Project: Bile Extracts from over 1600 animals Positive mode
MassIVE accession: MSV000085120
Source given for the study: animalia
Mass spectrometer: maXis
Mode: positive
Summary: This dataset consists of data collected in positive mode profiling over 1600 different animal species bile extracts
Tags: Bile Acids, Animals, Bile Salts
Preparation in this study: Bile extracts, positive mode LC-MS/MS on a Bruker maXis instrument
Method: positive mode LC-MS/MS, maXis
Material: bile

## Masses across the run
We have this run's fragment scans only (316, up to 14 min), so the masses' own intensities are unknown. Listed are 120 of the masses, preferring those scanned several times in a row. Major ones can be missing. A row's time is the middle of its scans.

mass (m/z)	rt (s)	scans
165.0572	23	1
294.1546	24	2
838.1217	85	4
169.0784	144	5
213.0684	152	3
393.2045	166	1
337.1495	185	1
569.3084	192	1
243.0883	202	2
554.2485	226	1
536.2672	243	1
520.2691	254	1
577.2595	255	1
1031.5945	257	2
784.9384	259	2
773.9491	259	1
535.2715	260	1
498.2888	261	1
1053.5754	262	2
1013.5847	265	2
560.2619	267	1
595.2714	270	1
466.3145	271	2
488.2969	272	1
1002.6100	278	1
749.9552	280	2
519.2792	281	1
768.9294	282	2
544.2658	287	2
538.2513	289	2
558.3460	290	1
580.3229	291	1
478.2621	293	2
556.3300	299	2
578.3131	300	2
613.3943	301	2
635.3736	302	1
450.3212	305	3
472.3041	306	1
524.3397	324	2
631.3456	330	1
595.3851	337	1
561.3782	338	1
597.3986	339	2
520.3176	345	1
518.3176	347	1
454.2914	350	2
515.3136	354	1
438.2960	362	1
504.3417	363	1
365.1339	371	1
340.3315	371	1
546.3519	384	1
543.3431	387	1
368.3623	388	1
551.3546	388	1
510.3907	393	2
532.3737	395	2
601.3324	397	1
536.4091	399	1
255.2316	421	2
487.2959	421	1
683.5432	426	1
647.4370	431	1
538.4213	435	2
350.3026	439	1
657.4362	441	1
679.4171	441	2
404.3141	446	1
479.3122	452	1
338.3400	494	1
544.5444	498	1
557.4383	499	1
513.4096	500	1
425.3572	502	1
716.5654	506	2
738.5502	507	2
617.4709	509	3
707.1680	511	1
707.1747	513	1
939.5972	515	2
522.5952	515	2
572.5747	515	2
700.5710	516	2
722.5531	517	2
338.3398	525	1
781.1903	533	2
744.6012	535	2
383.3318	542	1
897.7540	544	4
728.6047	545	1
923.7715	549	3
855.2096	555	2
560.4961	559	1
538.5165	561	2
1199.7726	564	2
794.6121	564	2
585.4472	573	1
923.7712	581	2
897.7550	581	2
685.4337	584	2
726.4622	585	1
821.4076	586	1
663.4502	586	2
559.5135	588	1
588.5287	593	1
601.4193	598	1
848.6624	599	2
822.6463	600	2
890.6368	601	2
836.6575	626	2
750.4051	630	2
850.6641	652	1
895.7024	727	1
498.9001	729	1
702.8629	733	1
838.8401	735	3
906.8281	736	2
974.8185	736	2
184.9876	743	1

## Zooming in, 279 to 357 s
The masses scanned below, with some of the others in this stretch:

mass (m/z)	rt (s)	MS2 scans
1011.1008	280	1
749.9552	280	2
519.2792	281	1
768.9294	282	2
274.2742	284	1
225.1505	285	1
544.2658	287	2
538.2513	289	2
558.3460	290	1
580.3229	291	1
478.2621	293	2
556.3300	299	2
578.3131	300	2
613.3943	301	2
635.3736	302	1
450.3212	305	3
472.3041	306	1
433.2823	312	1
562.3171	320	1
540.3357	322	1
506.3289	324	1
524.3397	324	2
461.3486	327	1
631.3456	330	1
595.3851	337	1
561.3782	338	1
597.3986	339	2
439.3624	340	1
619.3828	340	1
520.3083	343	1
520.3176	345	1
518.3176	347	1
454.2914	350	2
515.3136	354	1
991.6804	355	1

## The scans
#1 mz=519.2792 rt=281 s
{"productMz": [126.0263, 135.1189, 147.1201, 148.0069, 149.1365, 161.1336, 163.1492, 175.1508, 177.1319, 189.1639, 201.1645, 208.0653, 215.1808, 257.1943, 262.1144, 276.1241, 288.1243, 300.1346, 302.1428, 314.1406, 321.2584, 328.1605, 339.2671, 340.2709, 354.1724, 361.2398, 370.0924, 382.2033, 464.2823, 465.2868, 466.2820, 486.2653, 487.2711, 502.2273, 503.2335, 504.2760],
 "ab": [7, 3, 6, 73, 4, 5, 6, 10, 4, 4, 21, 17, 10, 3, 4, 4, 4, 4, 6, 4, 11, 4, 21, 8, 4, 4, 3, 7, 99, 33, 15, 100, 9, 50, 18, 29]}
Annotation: Tentative composition C27H44NaO6S+. This ion alone may not settle the call. Some main peaks are unassigned, so the spectrum may be mixed.

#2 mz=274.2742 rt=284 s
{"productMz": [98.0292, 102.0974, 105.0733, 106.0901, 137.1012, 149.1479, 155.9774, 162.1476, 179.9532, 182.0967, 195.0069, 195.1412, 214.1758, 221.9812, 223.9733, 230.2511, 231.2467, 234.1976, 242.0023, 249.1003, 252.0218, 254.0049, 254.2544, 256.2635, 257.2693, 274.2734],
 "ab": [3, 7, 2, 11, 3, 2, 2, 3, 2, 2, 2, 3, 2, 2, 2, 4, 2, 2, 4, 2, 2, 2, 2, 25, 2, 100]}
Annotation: Mass differences fit H2O to 256.2635. Tentative composition C16H36NO2+.

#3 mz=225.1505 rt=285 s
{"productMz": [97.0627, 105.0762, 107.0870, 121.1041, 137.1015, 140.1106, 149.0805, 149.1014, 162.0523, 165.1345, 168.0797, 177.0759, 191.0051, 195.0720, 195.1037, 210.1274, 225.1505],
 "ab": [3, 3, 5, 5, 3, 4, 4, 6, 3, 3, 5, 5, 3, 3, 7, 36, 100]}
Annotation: Tentative composition C13H21O3+. This scan alone may not settle the call.

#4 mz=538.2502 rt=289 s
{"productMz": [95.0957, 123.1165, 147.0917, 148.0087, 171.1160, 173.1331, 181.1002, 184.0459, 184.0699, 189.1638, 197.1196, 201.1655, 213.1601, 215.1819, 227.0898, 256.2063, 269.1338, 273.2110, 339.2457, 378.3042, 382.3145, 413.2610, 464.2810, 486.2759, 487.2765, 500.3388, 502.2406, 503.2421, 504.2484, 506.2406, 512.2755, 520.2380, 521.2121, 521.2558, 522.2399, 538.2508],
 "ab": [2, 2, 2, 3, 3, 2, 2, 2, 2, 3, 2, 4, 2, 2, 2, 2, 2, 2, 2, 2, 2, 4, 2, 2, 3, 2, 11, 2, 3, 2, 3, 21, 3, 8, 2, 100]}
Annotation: Mass differences fit H2O to 520.2380. Candidate ion formulas, none certain: C25H42NNaO8P+ 0.11. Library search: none.

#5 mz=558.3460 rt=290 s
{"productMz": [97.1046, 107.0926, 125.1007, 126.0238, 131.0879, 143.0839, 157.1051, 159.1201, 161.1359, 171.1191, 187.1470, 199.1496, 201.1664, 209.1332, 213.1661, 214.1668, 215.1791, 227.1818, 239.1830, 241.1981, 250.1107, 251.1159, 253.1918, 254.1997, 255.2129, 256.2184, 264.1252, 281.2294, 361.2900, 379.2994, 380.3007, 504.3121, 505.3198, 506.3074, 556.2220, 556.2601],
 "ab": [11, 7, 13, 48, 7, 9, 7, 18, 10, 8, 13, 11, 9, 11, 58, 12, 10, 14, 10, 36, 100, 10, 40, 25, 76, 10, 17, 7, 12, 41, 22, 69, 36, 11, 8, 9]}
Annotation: Mass differences fit 3 H2O to 504.3121. Peaks explained: 504.3121 C29H46NO4S+, 253.1918 C19H25+, 250.1107 C10H20NO4S+, 213.1661 C13H25S+. [M+H]+ of C29H51NO7S; a weak lead is CC(CCCC(C)C1CCC2C3C(O)CC4CC(O)CCC4(C)C3CC(O)C12C)C(=O)NCCS(=O)(=O)O or something close to it. Estimated probability 0.51.
Chance of each structure for C29H51NO7S [M+H]+:
  CC(CCCC(C)C1CCC2C3C(O)CC4CC(O)CCC4(C)C3CC(O)C12C)C(=O)NCCS(=O)(=O)O: 27%
  CC(CCCC(C)C1C(O)CC2C3C(O)CC4CC(O)CCC4(C)C3CCC21C)C(=O)NCCS(=O)(=O)O (in silico): 6%
  CC(CCCC(C)C1CCC2C3C(O)CC4CC(O)CC(O)C4(C)C3CCC12C)C(=O)NCCS(=O)(=O)O: 5%
  none of these: 62%

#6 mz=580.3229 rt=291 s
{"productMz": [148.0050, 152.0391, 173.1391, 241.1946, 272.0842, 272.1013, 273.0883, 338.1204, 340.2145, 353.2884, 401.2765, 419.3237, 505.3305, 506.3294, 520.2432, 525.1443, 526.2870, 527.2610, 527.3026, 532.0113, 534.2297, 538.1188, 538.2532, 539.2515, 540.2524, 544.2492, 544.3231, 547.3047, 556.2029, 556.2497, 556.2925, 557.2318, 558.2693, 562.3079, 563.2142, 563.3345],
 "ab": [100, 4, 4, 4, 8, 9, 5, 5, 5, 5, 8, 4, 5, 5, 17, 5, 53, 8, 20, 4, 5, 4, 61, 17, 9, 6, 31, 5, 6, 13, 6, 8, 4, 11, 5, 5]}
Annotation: Mass differences fit H2O to 562.3079, 3 H2O to 526.2870. C29H51NNaO7S+; most likely C29H51NO7S as [M+Na]+. No structure assigned. This scan alone may not settle the call. Estimated probability 0.73.
Chance of each structure for C29H51NO7S [M+Na]+:
  CC(CCCC(C)C1CCC2C3C(O)CC4CC(O)CCC4(C)C3CC(O)C12C)C(=O)NCCS(=O)(=O)O: 28%
  none of these: 72%

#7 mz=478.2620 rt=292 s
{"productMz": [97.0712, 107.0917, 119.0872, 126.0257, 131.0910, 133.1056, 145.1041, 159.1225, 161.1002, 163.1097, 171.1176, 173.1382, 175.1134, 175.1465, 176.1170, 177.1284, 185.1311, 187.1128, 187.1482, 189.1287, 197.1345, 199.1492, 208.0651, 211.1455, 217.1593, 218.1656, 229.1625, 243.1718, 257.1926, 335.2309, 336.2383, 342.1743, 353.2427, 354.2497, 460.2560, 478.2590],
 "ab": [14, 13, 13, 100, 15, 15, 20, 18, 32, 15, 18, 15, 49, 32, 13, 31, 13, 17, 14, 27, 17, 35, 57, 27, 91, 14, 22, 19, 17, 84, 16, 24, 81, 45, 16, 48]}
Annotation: Peaks explained: 208.0651 C7H14NO4S+, 175.1465 C13H19+. C26H40NO5S+; most likely C26H39NO5S as [M+H]+. No structure assigned. Estimated probability 0.88.
Chance of each structure:
  CC(CCC(=O)NCCS(=O)(=O)O)C1CCC2C3C=CC4=CC(=O)CCC4(C)C3CCC12C as [M+H]+ (in silico): 17%
  CC(CCC(=O)NCCS(=O)(=O)O)C1CCC2C3C(O)CC4=CC(=O)CCC4(C)C3CCC12C as [M+H-H2O]+: 6%
  none of these: 77%

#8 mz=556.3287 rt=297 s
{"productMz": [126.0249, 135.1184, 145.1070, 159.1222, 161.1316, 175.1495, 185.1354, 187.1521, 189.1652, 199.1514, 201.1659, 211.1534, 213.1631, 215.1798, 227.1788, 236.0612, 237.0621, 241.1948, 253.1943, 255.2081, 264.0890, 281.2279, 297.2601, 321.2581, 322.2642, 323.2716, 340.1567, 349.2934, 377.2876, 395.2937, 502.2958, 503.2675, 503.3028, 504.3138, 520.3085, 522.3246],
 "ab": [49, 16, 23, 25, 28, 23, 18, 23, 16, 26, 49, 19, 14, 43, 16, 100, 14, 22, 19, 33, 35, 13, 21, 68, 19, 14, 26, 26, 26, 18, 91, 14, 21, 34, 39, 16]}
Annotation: Mass differences fit 2 H2O to 520.3085, 3 H2O to 502.2958. Ion formula C29H50NO7S+; adduct and structure open. Estimated probability 1.00.

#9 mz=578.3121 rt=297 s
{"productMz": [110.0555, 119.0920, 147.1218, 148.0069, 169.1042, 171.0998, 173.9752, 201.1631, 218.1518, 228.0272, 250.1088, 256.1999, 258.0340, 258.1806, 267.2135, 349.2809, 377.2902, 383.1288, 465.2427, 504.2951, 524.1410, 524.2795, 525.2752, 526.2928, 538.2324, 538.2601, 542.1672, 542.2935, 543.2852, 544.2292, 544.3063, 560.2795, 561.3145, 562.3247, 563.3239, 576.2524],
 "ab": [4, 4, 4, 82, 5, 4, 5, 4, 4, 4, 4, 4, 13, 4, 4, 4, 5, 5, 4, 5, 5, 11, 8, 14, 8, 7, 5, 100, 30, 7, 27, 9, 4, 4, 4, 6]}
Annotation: Mass differences fit 2 H2O to 542.2935, 3 H2O to 524.2795. Fragment formulas: 169.1042 C10H17S+, 148.0069 C4H6NO3S+, 147.1218 C8H19S+. C29H49NNaO7S+; most likely C29H49NO7S as [M+Na]+. No structure assigned. Estimated probability 0.72.

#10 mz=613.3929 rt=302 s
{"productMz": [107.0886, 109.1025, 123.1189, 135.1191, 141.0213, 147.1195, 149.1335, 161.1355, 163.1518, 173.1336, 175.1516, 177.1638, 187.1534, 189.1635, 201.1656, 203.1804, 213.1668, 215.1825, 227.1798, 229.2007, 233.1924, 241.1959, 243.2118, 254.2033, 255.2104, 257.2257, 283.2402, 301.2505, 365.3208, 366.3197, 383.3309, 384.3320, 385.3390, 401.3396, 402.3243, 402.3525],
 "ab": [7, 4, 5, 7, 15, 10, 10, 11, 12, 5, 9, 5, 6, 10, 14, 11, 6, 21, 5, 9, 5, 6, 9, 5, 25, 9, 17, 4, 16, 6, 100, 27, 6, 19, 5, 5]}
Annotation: Peaks explained: 401.3396 C27H45O2+, 383.3309 C27H43O+, 283.2402 C21H31+, 255.2104 C19H27+, 203.1804 C15H23+, 201.1656 C15H21+. C33H57O10+; most likely C33H56O10 as [M+H]+. No structure assigned. Estimated probability 0.89.

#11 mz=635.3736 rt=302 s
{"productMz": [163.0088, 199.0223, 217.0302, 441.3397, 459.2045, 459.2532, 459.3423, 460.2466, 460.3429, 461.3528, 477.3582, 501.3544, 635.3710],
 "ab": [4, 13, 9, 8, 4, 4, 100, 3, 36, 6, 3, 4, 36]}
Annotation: Elutes with scan 10, and together they fit one molecule, C33H56O10, as [M+H]+ there and [M+Na]+ here. So this ion is probably C33H56NaO10+.
Chance of each structure for C33H56O10 [M+Na]+:
  cholestane-3,7,12,25-tetrol-3-glucuronide, CC(CCCC(C)(C)O)C1CCC2C3C(O)CC4CC(OC5OC(C(=O)O)C(O)C(O)C5O)CCC4(C)C3CC(O)C12C: 17%
  CC(C)CC(CC(C)C1CCC2C3C(O)CC4CC(O)CCC4(C)C3CC(O)C12C)OC1OC(C(=O)O)C(O)C(O)C1O: 3%
  none of these: 80%

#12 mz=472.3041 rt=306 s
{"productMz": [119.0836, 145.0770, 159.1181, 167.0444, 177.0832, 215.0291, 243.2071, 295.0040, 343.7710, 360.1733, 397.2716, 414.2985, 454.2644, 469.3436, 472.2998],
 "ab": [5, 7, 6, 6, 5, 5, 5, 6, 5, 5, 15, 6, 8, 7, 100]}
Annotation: Mass differences fit C2H5NO2 to 397.2716. [M+Na]+ of C26H43NO5; a weak lead is glycodeoxycholic acid, CC(CCC(=O)NCC(=O)O)C1CCC2C3CCC4CC(O)CCC4(C)C3CC(O)C12C or something close to it. Estimated probability 0.56.
Chance of each structure for C26H43NO5 [M+Na]+:
  glycodeoxycholic acid, CC(CCC(=O)NCC(=O)O)C1CCC2C3CCC4CC(O)CCC4(C)C3CC(O)C12C: 21%
  CC(CCC(=O)O)C1CCC2C3C(O)CC4CC(OC(=O)CN)CCC4(C)C3CCC12C: 4%
  none of these: 75%

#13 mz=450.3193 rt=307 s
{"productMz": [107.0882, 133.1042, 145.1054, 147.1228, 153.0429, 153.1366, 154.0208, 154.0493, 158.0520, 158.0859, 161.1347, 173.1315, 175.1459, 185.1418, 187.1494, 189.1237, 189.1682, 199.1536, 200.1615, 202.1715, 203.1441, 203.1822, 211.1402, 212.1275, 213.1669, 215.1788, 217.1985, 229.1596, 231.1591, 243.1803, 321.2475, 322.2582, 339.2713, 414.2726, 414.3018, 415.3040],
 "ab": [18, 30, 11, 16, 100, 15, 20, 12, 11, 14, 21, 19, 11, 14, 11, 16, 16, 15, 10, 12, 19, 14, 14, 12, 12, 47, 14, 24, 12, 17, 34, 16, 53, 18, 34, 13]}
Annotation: Elutes with scan 12, and the two masses fit one molecule, C26H43NO5, as [M+Na]+ there and [M+H]+ here. That would make the ion C26H44NO5+.
Chance of each structure for C26H43NO5 [M+H]+:
  glycodeoxycholic acid, CC(CCC(=O)NCC(=O)O)C1CCC2C3CCC4CC(O)CCC4(C)C3CC(O)C12C: 28%
  none of these: 72%

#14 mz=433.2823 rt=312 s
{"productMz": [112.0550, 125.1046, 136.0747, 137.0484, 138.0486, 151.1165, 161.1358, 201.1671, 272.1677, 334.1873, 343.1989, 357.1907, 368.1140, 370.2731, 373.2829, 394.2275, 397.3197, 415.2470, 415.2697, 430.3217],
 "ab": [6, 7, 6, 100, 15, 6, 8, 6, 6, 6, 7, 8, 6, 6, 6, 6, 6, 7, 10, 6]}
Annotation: Mass differences fit H2O to 415.2697. Tentative composition C23H37N4O4+. Estimated probability 0.61.

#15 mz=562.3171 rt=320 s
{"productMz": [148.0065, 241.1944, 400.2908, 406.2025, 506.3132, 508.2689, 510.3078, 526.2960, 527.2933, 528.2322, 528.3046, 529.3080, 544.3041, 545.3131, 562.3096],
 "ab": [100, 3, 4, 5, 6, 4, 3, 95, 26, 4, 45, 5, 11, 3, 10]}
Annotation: Mass differences fit H2O to 544.3041, 2 H2O to 526.2960. Tentative composition C29H49NNaO6S+. Estimated probability 0.67.
Chance of each structure for C29H49NO6S [M+Na]+:
  CCC1C(=O)C2C3CCC(C(C)CC(C)C(=O)NCCS(=O)(=O)O)C3(C)CCC2C2(C)CCC(O)CC12: 7%
  CC(C=CCC(C)C1CCC2C3C(O)CC4CC(O)CCC4(C)C3CCC12C)C(=O)NCCS(=O)(=O)O (in silico): 6%
  none of these: 87%

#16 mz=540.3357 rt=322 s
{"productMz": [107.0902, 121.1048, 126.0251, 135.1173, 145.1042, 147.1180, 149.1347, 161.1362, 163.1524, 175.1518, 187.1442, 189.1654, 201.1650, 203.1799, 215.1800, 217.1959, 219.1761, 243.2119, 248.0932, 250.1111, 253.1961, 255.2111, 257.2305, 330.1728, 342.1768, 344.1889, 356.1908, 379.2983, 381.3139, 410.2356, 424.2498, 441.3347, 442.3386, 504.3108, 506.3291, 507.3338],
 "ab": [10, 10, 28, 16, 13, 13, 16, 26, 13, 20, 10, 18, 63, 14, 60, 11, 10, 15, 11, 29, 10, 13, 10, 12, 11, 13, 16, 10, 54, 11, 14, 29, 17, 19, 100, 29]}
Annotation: Mass differences fit 2 H2O to 504.3108. Assigned product ions: 504.3108 C29H46NO4S+, 250.1111 C10H20NO4S+, 175.1518 C10H23S+, 161.1362 C9H21S+. Tentative composition C29H50NO6S+. Estimated probability 0.65.

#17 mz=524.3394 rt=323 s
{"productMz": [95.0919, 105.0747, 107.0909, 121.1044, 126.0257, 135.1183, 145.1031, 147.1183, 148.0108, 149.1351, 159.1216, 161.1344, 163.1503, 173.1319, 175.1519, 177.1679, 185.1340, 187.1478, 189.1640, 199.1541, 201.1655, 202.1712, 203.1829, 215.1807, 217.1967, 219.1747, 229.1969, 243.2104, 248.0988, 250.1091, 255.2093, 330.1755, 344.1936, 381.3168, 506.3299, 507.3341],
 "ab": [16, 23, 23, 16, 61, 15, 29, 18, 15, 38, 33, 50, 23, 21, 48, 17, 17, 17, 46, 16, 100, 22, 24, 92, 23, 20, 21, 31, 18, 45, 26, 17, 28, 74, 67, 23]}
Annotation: Mass differences fit H2O to 506.3299. [M+H-H2O]+ of C29H51NO6S; a weak lead is 3alpha,7alpha-dihydroxy-5beta-cholestan-26-oyl taurine, CC(CCCC(C)C1CCC2C3C(O)CC4CC(O)CCC4(C)C3CCC12C)C(=O)NCCS(=O)(=O)O or something close to it. Estimated probability 0.51.
Chance of each structure for C29H51NO6S [M+H-H2O]+:
  3alpha,7alpha-dihydroxy-5beta-cholestan-26-oyl taurine, CC(CCCC(C)C1CCC2C3C(O)CC4CC(O)CCC4(C)C3CCC12C)C(=O)NCCS(=O)(=O)O: 41%
  none of these: 59%

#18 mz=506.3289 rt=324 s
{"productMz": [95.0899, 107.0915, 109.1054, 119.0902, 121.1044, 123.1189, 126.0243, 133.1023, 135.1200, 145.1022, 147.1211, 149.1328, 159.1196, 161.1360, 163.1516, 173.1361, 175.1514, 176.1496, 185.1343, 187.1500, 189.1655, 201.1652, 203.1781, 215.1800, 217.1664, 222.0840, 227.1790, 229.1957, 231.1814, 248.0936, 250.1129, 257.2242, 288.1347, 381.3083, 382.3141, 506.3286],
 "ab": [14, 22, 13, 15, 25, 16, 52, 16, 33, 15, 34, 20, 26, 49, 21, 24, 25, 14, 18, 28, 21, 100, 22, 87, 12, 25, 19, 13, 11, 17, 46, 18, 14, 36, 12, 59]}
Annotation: Elutes with scan 17, and together they fit one molecule, C29H51NO6S, as [M+H-H2O]+ there and [M+H-2H2O]+ here. The ion is then C29H48NO4S+.
Chance of each structure for C29H51NO6S [M+H-2H2O]+:
  3alpha,7alpha-dihydroxy-5beta-cholestan-26-oyl taurine, CC(CCCC(C)C1CCC2C3C(O)CC4CC(O)CCC4(C)C3CCC12C)C(=O)NCCS(=O)(=O)O: 48%
  none of these: 52%

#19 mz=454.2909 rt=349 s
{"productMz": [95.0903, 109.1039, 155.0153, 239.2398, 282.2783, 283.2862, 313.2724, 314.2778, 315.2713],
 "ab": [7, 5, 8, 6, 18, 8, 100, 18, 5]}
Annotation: Fragments: 313.2724 C19H37O3+, 282.2783 C18H36NO+. Fragments are those of a lysophosphatidylethanolamine. Mass fits LPE 16:0, C21H44NO7P, as [M+H]+. Branching and the place of the chain on the backbone are not determined.

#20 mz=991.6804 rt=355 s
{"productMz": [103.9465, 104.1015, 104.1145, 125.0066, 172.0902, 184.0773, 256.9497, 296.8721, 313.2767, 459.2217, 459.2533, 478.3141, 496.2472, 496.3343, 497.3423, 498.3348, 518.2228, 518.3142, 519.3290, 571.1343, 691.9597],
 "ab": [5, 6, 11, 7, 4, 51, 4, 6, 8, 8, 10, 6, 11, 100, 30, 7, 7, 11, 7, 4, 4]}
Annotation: Ion formula C48H101N2O14P2+; adduct and structure open. Estimated probability 0.98.

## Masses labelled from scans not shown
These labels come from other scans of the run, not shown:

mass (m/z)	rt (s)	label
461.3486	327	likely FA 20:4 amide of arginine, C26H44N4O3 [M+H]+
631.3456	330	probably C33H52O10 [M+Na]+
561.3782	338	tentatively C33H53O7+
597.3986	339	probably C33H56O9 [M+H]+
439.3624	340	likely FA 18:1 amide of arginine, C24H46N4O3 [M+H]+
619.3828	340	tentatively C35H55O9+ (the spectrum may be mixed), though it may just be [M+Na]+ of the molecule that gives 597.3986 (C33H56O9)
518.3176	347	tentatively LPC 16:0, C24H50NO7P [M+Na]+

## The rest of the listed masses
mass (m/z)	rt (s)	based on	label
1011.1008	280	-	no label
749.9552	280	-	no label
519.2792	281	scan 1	tentatively C27H44NaO6S+ (the spectrum may be mixed)
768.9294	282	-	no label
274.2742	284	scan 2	tentatively C16H36NO2+
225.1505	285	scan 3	tentatively C13H21O3+
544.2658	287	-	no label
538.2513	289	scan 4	no label
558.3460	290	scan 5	tentatively CC(CCCC(C)C1CCC2C3C(O)CC4CC(O)CCC4(C)C3CC(O)C12C)C(=O)NCCS(=O)(=O)O or an isomer, C29H51NO7S [M+H]+
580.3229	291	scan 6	probably C29H51NO7S [M+Na]+
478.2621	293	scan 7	probably C26H39NO5S [M+H]+
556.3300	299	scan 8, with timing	probably [M+H]+ of the molecule that gives 578.3131 (C29H49NO7S)
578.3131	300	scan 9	probably C29H49NO7S [M+Na]+
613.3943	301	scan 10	probably C33H56O10 [M+H]+
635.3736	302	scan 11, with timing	probably [M+Na]+ of the molecule that gives 613.3943 (C33H56O10)
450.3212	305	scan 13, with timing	probably [M+H]+ of the molecule that gives 472.3041 (tentatively glycodeoxycholic acid or an isomer)
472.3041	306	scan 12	tentatively glycodeoxycholic acid or an isomer, C26H43NO5 [M+Na]+
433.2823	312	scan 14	tentatively C23H37N4O4+
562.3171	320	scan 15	tentatively C29H49NNaO6S+
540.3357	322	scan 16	tentatively C29H50NO6S+
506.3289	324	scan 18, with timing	probably [M+H-2H2O]+ of the molecule that gives 524.3397 (C29H51NO6S)
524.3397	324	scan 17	tentatively 3alpha,7alpha-dihydroxy-5beta-cholestan-26-oyl taurine or an isomer, C29H51NO6S [M+H-H2O]+
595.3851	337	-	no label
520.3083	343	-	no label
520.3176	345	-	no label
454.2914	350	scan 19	LPE 16:0, C21H44NO7P [M+H]+
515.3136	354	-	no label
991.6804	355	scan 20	C48H101N2O14P2+

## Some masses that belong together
- At 300 s, 2 masses probably come from one molecule, C29H49NO7S: 578.3131 [M+Na]+ and 556.3300 [M+H]+.
- At 301 s, 2 masses probably come from one molecule, C33H56O10: 613.3943 [M+H]+ and 635.3736 [M+Na]+.
- At 306 s, 2 masses probably come from one molecule, tentatively glycodeoxycholic acid or an isomer (C26H43NO5): 472.3041 [M+Na]+ and 450.3212 [M+H]+.
- At 324 s, 2 masses probably come from one molecule, tentatively 3alpha,7alpha-dihydroxy-5beta-cholestan-26-oyl taurine or an isomer (C29H51NO6S): 524.3397 [M+H-H2O]+ and 506.3289 [M+H-2H2O]+.